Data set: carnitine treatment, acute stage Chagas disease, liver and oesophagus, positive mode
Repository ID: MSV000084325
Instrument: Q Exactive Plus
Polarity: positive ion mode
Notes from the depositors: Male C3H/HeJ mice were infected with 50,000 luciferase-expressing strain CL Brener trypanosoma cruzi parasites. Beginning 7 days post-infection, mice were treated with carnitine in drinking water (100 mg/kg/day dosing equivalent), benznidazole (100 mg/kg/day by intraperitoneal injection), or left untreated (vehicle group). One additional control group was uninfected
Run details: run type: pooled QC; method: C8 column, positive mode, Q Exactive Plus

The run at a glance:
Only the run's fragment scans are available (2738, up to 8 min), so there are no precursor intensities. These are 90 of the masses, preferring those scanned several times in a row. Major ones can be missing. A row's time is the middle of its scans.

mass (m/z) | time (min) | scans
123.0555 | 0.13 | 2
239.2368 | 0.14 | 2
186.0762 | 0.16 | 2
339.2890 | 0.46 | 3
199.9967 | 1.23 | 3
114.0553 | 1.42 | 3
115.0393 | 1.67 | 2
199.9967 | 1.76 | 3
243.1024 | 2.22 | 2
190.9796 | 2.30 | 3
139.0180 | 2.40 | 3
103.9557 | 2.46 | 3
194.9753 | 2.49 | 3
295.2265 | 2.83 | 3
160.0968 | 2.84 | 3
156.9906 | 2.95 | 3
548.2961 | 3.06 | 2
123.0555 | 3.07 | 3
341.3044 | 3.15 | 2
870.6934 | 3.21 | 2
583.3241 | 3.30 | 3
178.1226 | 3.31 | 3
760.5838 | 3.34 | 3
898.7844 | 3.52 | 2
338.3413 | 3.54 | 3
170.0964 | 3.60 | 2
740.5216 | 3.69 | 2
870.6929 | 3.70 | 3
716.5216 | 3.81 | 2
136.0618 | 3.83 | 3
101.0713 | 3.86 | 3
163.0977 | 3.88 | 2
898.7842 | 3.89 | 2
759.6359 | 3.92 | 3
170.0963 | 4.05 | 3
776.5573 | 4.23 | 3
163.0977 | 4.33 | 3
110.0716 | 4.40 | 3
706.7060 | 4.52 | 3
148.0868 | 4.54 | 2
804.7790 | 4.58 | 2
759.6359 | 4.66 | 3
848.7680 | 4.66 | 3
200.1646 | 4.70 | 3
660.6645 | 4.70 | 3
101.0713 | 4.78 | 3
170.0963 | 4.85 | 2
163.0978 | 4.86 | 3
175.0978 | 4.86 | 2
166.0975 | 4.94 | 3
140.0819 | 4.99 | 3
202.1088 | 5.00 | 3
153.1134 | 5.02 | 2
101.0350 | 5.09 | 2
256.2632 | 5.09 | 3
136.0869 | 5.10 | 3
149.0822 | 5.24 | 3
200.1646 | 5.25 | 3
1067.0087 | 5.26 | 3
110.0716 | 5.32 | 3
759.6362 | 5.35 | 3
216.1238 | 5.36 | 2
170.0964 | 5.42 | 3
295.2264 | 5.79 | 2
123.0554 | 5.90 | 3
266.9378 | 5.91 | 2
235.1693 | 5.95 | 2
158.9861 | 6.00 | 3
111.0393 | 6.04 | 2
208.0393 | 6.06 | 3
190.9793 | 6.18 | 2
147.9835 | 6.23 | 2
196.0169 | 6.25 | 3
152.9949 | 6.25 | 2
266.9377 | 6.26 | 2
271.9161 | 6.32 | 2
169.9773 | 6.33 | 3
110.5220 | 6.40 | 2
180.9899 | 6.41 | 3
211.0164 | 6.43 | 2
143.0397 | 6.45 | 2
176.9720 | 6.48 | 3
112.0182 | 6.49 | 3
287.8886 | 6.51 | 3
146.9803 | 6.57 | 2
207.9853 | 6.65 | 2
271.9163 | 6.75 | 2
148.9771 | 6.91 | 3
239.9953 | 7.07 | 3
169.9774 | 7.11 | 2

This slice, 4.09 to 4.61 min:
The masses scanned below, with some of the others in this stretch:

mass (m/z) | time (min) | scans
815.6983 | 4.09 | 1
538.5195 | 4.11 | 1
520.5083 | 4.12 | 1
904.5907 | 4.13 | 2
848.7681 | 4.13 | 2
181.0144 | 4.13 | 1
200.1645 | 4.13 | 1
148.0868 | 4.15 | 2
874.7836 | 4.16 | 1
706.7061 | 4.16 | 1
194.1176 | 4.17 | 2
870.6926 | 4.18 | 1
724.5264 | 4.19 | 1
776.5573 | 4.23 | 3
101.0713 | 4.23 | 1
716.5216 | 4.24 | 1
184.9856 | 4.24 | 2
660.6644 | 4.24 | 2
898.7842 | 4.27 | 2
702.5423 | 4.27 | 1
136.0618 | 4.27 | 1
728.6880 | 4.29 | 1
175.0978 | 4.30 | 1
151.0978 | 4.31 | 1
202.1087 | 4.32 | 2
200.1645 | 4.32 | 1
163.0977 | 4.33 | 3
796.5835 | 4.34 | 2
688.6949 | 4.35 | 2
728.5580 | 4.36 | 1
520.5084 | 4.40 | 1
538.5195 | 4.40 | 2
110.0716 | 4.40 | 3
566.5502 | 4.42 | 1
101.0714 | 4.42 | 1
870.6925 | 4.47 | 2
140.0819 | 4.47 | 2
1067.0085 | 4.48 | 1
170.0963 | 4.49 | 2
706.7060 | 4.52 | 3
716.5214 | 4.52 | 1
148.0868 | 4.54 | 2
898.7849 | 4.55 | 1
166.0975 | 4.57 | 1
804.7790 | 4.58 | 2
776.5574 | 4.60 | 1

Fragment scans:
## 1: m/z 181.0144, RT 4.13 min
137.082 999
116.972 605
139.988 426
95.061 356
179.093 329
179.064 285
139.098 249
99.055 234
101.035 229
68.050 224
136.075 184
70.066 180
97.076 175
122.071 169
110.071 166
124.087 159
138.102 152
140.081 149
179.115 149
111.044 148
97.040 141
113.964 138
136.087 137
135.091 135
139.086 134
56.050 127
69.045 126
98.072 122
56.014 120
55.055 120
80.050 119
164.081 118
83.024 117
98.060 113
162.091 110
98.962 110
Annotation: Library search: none. Formula: undetermined. Fragments with one fitting formula: 101.035 C3H5N2O2+.

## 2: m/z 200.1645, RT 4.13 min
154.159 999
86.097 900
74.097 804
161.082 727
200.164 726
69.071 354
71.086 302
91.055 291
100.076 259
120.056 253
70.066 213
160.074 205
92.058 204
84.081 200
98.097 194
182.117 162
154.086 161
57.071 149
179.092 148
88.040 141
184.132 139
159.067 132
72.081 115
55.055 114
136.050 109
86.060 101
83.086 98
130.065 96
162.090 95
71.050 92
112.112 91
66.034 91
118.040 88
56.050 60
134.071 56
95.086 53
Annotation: Likely formula C11H21NO2 ([M+H]+, ion C11H22NO2+).
Annotated peaks: 55.055 C4H7+; 56.050 C3H6N+; 57.071 C4H9+; 66.034 C4H4N+; 69.071 C5H9+; 70.066 C4H8N+; 71.050 C4H7O+; 71.086 C5H11+; 72.081 C4H10N+; 74.097 C4H12N+; 83.086 C6H11+; 84.081 C5H10N+; 86.060 C4H8NO+; 86.097 C5H12N+; 88.040 C3H6NO2+; 91.055 C7H7+; 95.086 C7H11+; 98.097 C6H12N+; 100.076 C5H10NO+; 112.112 C7H14N+ loss of C4H8O2; 154.159 C10H20N+ loss of CH2O2; 200.164 C11H22NO2+ precursor

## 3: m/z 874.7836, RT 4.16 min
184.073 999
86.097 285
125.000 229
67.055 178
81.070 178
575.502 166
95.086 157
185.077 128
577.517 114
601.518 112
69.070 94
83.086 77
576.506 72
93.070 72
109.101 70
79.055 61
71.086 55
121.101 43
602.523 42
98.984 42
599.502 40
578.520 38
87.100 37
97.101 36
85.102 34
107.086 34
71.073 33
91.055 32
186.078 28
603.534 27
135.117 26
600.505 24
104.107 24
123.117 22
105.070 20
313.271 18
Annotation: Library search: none. Formula: undetermined. Fragments with one fitting formula: 109.101 C8H13+, 95.086 C7H11+, 93.070 C7H9+, 86.097 C5H12N+, 83.086 C6H11+, 81.070 C6H9+, 79.055 C6H7+, 71.086 C5H11+, 69.070 C5H9+, 67.055 C5H7+.

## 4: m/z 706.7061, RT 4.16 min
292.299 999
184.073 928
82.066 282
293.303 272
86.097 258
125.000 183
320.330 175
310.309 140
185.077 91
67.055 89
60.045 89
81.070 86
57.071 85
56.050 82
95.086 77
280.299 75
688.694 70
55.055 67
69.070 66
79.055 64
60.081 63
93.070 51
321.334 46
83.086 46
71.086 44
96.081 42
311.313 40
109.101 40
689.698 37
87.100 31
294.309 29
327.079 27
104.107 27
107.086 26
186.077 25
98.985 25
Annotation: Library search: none. Formula: undetermined. Fragments with one fitting formula: 95.086 C7H11+, 93.070 C7H9+, 86.097 C5H12N+, 82.066 C5H8N+, 81.070 C6H9+, 79.055 C6H7+, 69.070 C5H9+, 67.055 C5H7+.

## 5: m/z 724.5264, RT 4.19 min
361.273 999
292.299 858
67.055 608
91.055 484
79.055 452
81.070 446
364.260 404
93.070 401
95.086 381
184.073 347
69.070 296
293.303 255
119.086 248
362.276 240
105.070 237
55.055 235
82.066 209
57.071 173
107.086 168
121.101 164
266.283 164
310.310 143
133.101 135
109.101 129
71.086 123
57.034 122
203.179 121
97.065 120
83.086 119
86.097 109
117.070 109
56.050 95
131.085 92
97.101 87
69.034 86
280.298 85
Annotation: Ion formula C41H75NO7P+; adduct and structure open. Likely class: Glycerophospholipids.
Annotated peaks: 55.055 C4H7+; 56.050 C3H6N+; 57.034 C3H5O+; 57.071 C4H9+; 67.055 C5H7+; 69.034 C4H5O+; 69.070 C5H9+; 71.086 C5H11+; 79.055 C6H7+; 81.070 C6H9+; 82.066 C5H8N+; 83.086 C6H11+; 86.097 C5H12N+; 91.055 C7H7+; 93.070 C7H9+; 95.086 C7H11+; 97.065 C6H9O+; 97.101 C7H13+; 105.070 C8H9+; 107.086 C8H11+; 109.101 C8H13+; 117.070 C9H9+; 119.086 C9H11+; 121.101 C9H13+; 131.085 C10H11+; 133.101 C10H13+; 184.073 C5H15NO4P+; 203.179 C15H23+

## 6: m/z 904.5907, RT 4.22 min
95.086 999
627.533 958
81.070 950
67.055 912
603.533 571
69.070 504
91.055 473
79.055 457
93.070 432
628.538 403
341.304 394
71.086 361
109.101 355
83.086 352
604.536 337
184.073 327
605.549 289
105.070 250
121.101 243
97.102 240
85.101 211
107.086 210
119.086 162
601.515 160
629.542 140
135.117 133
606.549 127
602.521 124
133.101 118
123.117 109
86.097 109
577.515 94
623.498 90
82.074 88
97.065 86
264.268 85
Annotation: Best ion formula, uncertain: C47H87NO13P+.
Annotated peaks: 67.055 C5H7+; 69.070 C5H9+; 71.086 C5H11+; 79.055 C6H7+; 81.070 C6H9+; 83.086 C6H11+; 85.101 C6H13+; 91.055 C7H7+; 93.070 C7H9+; 95.086 C7H11+; 97.065 C6H9O+; 97.102 C7H13+; 105.070 C8H9+; 107.086 C8H11+; 109.101 C8H13+; 119.086 C9H11+; 121.101 C9H13+; 123.117 C9H15+; 133.101 C10H13+; 135.117 C10H15+; 184.073 C5H15NO4P+; 264.268 C18H34N+; 606.549 C38H72NO4+

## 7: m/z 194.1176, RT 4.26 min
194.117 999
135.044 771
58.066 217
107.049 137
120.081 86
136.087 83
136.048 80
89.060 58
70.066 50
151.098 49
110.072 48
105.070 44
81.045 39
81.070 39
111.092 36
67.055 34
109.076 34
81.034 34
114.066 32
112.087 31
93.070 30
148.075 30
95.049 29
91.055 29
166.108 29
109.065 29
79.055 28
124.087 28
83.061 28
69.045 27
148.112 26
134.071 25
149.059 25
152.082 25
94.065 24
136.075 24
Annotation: Likely formula C11H15NO2 ([M+H]+, ion C11H16NO2+).
Annotated peaks: 58.066 C3H8N+; 67.055 C5H7+; 70.066 C4H8N+; 81.034 C5H5O+; 81.070 C6H9+; 105.070 C8H9+ loss of C3H7NO2; 107.049 C7H7O+ loss of C4H9NO; 120.081 C8H10N+ loss of C3H6O2; 135.044 C8H7O2+ loss of C3H9N; 194.117 C11H16NO2+ precursor

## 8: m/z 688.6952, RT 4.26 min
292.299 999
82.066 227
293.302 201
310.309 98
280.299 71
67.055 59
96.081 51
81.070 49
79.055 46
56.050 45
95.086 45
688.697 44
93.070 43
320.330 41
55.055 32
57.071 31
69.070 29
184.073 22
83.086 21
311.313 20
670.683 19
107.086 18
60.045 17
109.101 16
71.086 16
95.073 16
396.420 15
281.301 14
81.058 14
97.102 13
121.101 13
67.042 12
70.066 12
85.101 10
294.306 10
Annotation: Best ion formula, uncertain: C46H90NO2+.

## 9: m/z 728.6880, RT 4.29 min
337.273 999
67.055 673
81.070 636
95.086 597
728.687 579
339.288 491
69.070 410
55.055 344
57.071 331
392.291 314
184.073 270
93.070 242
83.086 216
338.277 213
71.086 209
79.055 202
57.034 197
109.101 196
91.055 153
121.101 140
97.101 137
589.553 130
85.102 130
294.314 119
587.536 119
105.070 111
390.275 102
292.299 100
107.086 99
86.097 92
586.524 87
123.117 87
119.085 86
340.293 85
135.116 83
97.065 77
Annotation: Tentatively the lipid Cer 46:1;O2 (C46H91NO3, [M+Na]+). Another ion of the same compound would help confirm this.
Annotated peaks: 55.055 C4H7+; 57.034 C3H5O+; 57.071 C4H9+; 67.055 C5H7+; 69.070 C5H9+; 71.086 C5H11+; 79.055 C6H7+; 81.070 C6H9+; 83.086 C6H11+; 85.102 C6H13+; 86.097 C5H12N+; 91.055 C7H7+; 93.070 C7H9+; 95.086 C7H11+; 97.065 C6H9O+; 97.101 C7H13+; 105.070 C8H9+; 107.086 C8H11+; 109.101 C8H13+; 119.085 C9H11+; 121.101 C9H13+; 123.117 C9H15+; 135.116 C10H15+; 337.273 C19H38NaO3+; 339.288 C19H40NaO3+; 589.553 C37H74NaO3+; 728.687 C46H91NNaO3+ precursor

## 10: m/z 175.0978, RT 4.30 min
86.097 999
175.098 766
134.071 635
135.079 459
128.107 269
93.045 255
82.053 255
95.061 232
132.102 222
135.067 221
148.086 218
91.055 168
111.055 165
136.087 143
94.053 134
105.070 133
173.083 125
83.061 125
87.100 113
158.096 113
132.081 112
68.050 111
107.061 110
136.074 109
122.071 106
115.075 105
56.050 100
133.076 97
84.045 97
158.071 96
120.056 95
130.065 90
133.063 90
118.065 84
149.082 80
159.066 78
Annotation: Ion formula C9H11N4+; adduct and structure open.
Annotated peaks: 56.050 C3H6N+; 68.050 C4H6N+; 83.061 C4H7N2+ loss of C5H4N2; 91.055 C7H7+ loss of C2H4N4; 93.045 C5H5N2+ loss of C4H6N2; 94.053 C5H6N2+•; 95.061 C5H7N2+ loss of C4H4N2; 107.061 C6H7N2+ loss of C3H4N2; 118.065 C8H8N+ loss of CH3N3; 120.056 C6H6N3+ loss of C3H5N; 122.071 C6H8N3+ loss of C3H3N; 133.076 C8H9N2+ loss of CH2N2; 134.071 C7H8N3+ loss of C2H3N; 135.067 C6H7N4+ loss of C3H4; 135.079 C7H9N3+•; 136.074 C6H8N4+•; 136.087 C7H10N3+ loss of C2HN; 148.086 C8H10N3+ loss of HCN; 149.082 C7H9N4+ loss of C2H2; 158.071 C9H8N3+ loss of NH3; 159.066 C8H7N4+ loss of CH4; 175.098 C9H11N4+ precursor

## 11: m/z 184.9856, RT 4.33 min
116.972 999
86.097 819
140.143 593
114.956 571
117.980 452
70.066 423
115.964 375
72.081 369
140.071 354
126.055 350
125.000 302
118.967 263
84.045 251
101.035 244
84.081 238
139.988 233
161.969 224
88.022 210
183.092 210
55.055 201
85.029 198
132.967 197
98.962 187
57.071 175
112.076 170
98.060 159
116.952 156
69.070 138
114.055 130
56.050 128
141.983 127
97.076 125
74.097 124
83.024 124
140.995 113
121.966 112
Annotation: Reads as inorganic or metal-containing ion. A better scan would help confirm this.

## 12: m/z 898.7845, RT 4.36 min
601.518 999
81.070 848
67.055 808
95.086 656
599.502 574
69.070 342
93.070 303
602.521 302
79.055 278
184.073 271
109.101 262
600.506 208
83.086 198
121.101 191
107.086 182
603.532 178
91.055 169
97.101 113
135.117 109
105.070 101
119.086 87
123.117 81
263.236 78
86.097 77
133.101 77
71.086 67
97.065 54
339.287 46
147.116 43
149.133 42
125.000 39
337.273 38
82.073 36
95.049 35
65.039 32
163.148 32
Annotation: triacylglycerol; TG 54:5; C57H100O6; [M+NH4]+.
Annotated peaks: 67.055 C5H7+; 69.070 C5H9+; 71.086 C5H11+; 79.055 C6H7+; 81.070 C6H9+; 83.086 C6H11+; 91.055 C7H7+; 93.070 C7H9+; 95.086 C7H11+; 97.065 C6H9O+; 97.101 C7H13+; 105.070 C8H9+; 107.086 C8H11+; 109.101 C8H13+; 119.086 C9H11+; 121.101 C9H13+; 123.117 C9H15+; 133.101 C10H13+; 135.117 C10H15+; 147.116 C11H15+; 149.133 C11H17+

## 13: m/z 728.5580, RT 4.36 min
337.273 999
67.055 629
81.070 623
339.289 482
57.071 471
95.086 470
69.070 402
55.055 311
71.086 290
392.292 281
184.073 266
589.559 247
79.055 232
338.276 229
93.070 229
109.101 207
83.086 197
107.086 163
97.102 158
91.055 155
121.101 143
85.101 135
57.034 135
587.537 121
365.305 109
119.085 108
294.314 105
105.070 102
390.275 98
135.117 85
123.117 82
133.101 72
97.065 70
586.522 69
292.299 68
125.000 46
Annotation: Ion formula C41H79NO7P+; adduct and structure open. Likely class: Glycerophospholipids.
Annotated peaks: 55.055 C4H7+; 57.034 C3H5O+; 57.071 C4H9+; 67.055 C5H7+; 69.070 C5H9+; 71.086 C5H11+; 79.055 C6H7+; 81.070 C6H9+; 83.086 C6H11+; 85.101 C6H13+; 91.055 C7H7+; 93.070 C7H9+; 95.086 C7H11+; 97.065 C6H9O+; 97.102 C7H13+; 105.070 C8H9+; 107.086 C8H11+; 109.101 C8H13+; 119.085 C9H11+; 121.101 C9H13+; 123.117 C9H15+; 125.000 C2H6O4P+; 133.101 C10H13+; 135.117 C10H15+; 184.073 C5H15NO4P+; 365.305 C23H41O3+; 392.292 C24H40O4+•; 586.522 C38H68NO3+

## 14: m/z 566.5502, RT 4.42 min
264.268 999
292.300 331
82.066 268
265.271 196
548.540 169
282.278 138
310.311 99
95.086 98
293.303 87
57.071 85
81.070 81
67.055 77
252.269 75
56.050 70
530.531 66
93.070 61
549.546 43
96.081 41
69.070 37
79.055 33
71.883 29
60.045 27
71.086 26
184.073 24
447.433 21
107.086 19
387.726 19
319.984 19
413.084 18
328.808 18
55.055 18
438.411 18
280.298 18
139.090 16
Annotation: Fragments are those of a ceramide. Mass fits Cer 36:1;O2, C36H71NO3, as [M+H]+.
Annotated peaks: 56.050 C3H6N+; 57.071 C4H9+; 67.055 C5H7+; 81.070 C6H9+; 82.066 C5H8N+; 93.070 C7H9+; 95.086 C7H11+; 96.081 C6H10N+; 252.269 C17H34N+; 264.268 C18H34N+; 292.300 C20H38N+; 310.311 C20H40NO+; 530.531 C36H68NO+ loss of 2 H2O; 548.540 C36H70NO2+ loss of H2O

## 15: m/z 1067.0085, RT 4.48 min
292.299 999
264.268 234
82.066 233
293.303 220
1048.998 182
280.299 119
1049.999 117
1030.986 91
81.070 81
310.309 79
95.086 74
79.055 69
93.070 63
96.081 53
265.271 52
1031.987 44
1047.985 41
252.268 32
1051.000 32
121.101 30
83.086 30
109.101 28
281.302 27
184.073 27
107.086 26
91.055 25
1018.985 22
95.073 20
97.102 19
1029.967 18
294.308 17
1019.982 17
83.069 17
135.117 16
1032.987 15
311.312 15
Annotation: Ion formula C70H132NO5+; adduct and structure open.

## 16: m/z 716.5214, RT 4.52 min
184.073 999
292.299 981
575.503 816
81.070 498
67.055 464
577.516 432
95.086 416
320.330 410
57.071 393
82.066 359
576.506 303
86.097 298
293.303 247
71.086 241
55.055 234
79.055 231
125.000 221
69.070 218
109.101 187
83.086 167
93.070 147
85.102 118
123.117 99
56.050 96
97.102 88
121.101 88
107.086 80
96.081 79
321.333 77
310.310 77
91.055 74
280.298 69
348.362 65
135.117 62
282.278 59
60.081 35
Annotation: Ion formula C39H75NO8P+; adduct and structure open. Likely class: Glycerophospholipids.
Annotated peaks: 55.055 C4H7+; 56.050 C3H6N+; 57.071 C4H9+; 67.055 C5H7+; 69.070 C5H9+; 71.086 C5H11+; 79.055 C6H7+; 81.070 C6H9+; 82.066 C5H8N+; 83.086 C6H11+; 85.102 C6H13+; 86.097 C5H12N+; 91.055 C7H7+; 93.070 C7H9+; 95.086 C7H11+; 96.081 C6H10N+; 97.102 C7H13+; 107.086 C8H11+; 109.101 C8H13+; 121.101 C9H13+; 123.117 C9H15+; 125.000 C2H6O4P+; 135.117 C10H15+; 184.073 C5H15NO4P+; 310.310 C20H40NO+; 575.503 C37H67O4+

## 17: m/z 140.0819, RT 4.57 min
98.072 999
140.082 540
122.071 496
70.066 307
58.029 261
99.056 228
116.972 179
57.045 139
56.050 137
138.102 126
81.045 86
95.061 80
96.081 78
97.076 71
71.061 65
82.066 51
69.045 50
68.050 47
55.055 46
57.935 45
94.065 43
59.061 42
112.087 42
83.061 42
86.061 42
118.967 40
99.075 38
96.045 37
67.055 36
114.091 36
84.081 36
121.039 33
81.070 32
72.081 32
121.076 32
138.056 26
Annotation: Likely formula C6H9N3O ([M+H]+, ion C6H10N3O+).
Annotated peaks: 55.055 C4H7+ loss of C2H3N3O; 56.050 C3H6N+ loss of C3H4N2O; 57.045 C2H5N2+ loss of C4H5NO; 58.029 C2H4NO+ loss of C4H6N2; 59.061 C2H7N2+ loss of C4H3NO; 68.050 C4H6N+ loss of C2H4N2O; 69.045 C3H5N2+ loss of C3H5NO; 70.066 C4H8N+ loss of C2H2N2O; 71.061 C3H7N2+ loss of C3H3NO; 81.045 C4H5N2+ loss of C2H5NO; 82.066 C5H8N+ loss of CH2N2O; 83.061 C4H7N2+ loss of C2H3NO; 86.061 C4H8NO+ loss of C2H2N2; 95.061 C5H7N2+ loss of CH3NO; 97.076 C5H9N2+ loss of HNCO; 98.072 C4H8N3+ loss of C2H2O; 99.056 C4H7N2O+ loss of C2H3N; 112.087 C5H10N3+ loss of CO; 122.071 C6H8N3+ loss of H2O; 140.082 C6H10N3O+ precursor

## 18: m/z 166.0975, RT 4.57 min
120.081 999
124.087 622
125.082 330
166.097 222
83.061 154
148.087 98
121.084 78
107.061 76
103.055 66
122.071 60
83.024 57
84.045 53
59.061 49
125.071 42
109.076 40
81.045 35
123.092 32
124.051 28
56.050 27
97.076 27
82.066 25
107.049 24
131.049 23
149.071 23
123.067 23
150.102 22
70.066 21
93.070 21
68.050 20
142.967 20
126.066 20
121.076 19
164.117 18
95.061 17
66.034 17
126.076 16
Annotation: Likely formula C8H11N3O ([M+H]+, ion C8H12N3O+).

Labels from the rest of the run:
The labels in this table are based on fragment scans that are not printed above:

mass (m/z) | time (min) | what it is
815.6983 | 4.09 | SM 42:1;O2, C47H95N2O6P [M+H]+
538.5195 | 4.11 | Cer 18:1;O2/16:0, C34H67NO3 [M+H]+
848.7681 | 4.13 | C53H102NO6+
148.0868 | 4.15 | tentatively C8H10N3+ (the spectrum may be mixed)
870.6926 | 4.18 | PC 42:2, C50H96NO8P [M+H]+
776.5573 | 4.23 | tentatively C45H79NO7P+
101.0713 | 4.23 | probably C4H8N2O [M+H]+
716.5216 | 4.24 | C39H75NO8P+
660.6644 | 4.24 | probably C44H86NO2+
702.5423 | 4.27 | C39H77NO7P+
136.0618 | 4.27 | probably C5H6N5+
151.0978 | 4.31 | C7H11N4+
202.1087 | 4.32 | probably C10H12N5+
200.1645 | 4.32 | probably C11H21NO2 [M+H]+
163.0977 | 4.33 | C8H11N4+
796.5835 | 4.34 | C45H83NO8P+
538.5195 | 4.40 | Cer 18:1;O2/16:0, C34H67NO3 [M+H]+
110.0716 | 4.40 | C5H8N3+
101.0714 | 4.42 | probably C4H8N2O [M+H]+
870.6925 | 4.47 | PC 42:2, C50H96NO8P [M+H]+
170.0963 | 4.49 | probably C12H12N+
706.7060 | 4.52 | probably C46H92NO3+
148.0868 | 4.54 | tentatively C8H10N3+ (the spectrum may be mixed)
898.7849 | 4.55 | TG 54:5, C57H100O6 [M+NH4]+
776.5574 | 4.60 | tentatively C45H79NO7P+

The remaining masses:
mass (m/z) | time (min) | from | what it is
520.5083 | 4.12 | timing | probably [M+H-H2O]+ of the molecule that gives 538.5195 (Cer 18:1;O2/16:0)
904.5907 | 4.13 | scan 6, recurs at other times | tentatively C47H87NO13P+ (perhaps background, or a peak's tail)
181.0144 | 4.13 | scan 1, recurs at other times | unknown (perhaps background, or a peak's tail)
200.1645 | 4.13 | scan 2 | probably C11H21NO2 [M+H]+
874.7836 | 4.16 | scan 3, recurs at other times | unknown (perhaps background, or a peak's tail)
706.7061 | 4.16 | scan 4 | unknown
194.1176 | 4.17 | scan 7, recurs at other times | probably C11H15NO2 [M+H]+ (perhaps background, or a peak's tail)
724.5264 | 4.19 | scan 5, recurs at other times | C41H75NO7P+ (perhaps background, or a peak's tail)
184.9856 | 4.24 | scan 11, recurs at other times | probably an inorganic or metal-containing ion (perhaps background, or a peak's tail)
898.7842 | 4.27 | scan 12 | TG 54:5, C57H100O6 [M+NH4]+
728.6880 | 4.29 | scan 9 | tentatively Cer 46:1;O2, C46H91NO3 [M+Na]+
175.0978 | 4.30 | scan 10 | C9H11N4+
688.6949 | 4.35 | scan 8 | tentatively C46H90NO2+
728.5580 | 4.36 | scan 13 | C41H79NO7P+
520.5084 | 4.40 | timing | probably [M+H-H2O]+ of the molecule that gives 538.5195 (Cer 18:1;O2/16:0)
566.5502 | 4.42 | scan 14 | Cer 36:1;O2, C36H71NO3 [M+H]+
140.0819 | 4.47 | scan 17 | probably C6H9N3O [M+H]+
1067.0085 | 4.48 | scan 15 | probably C70H132NO5+
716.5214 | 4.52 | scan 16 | C39H75NO8P+
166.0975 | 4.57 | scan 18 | probably C8H11N3O [M+H]+
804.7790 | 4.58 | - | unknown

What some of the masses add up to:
- At 4.11 min, 2 masses probably come from one molecule, Cer 18:1;O2/16:0 (C34H67NO3): 538.5195 [M+H]+ and 520.5083 [M+H-H2O]+.
- At 4.40 min, 2 masses probably come from one molecule, Cer 18:1;O2/16:0 (C34H67NO3): 538.5195 [M+H]+ and 520.5084 [M+H-H2O]+.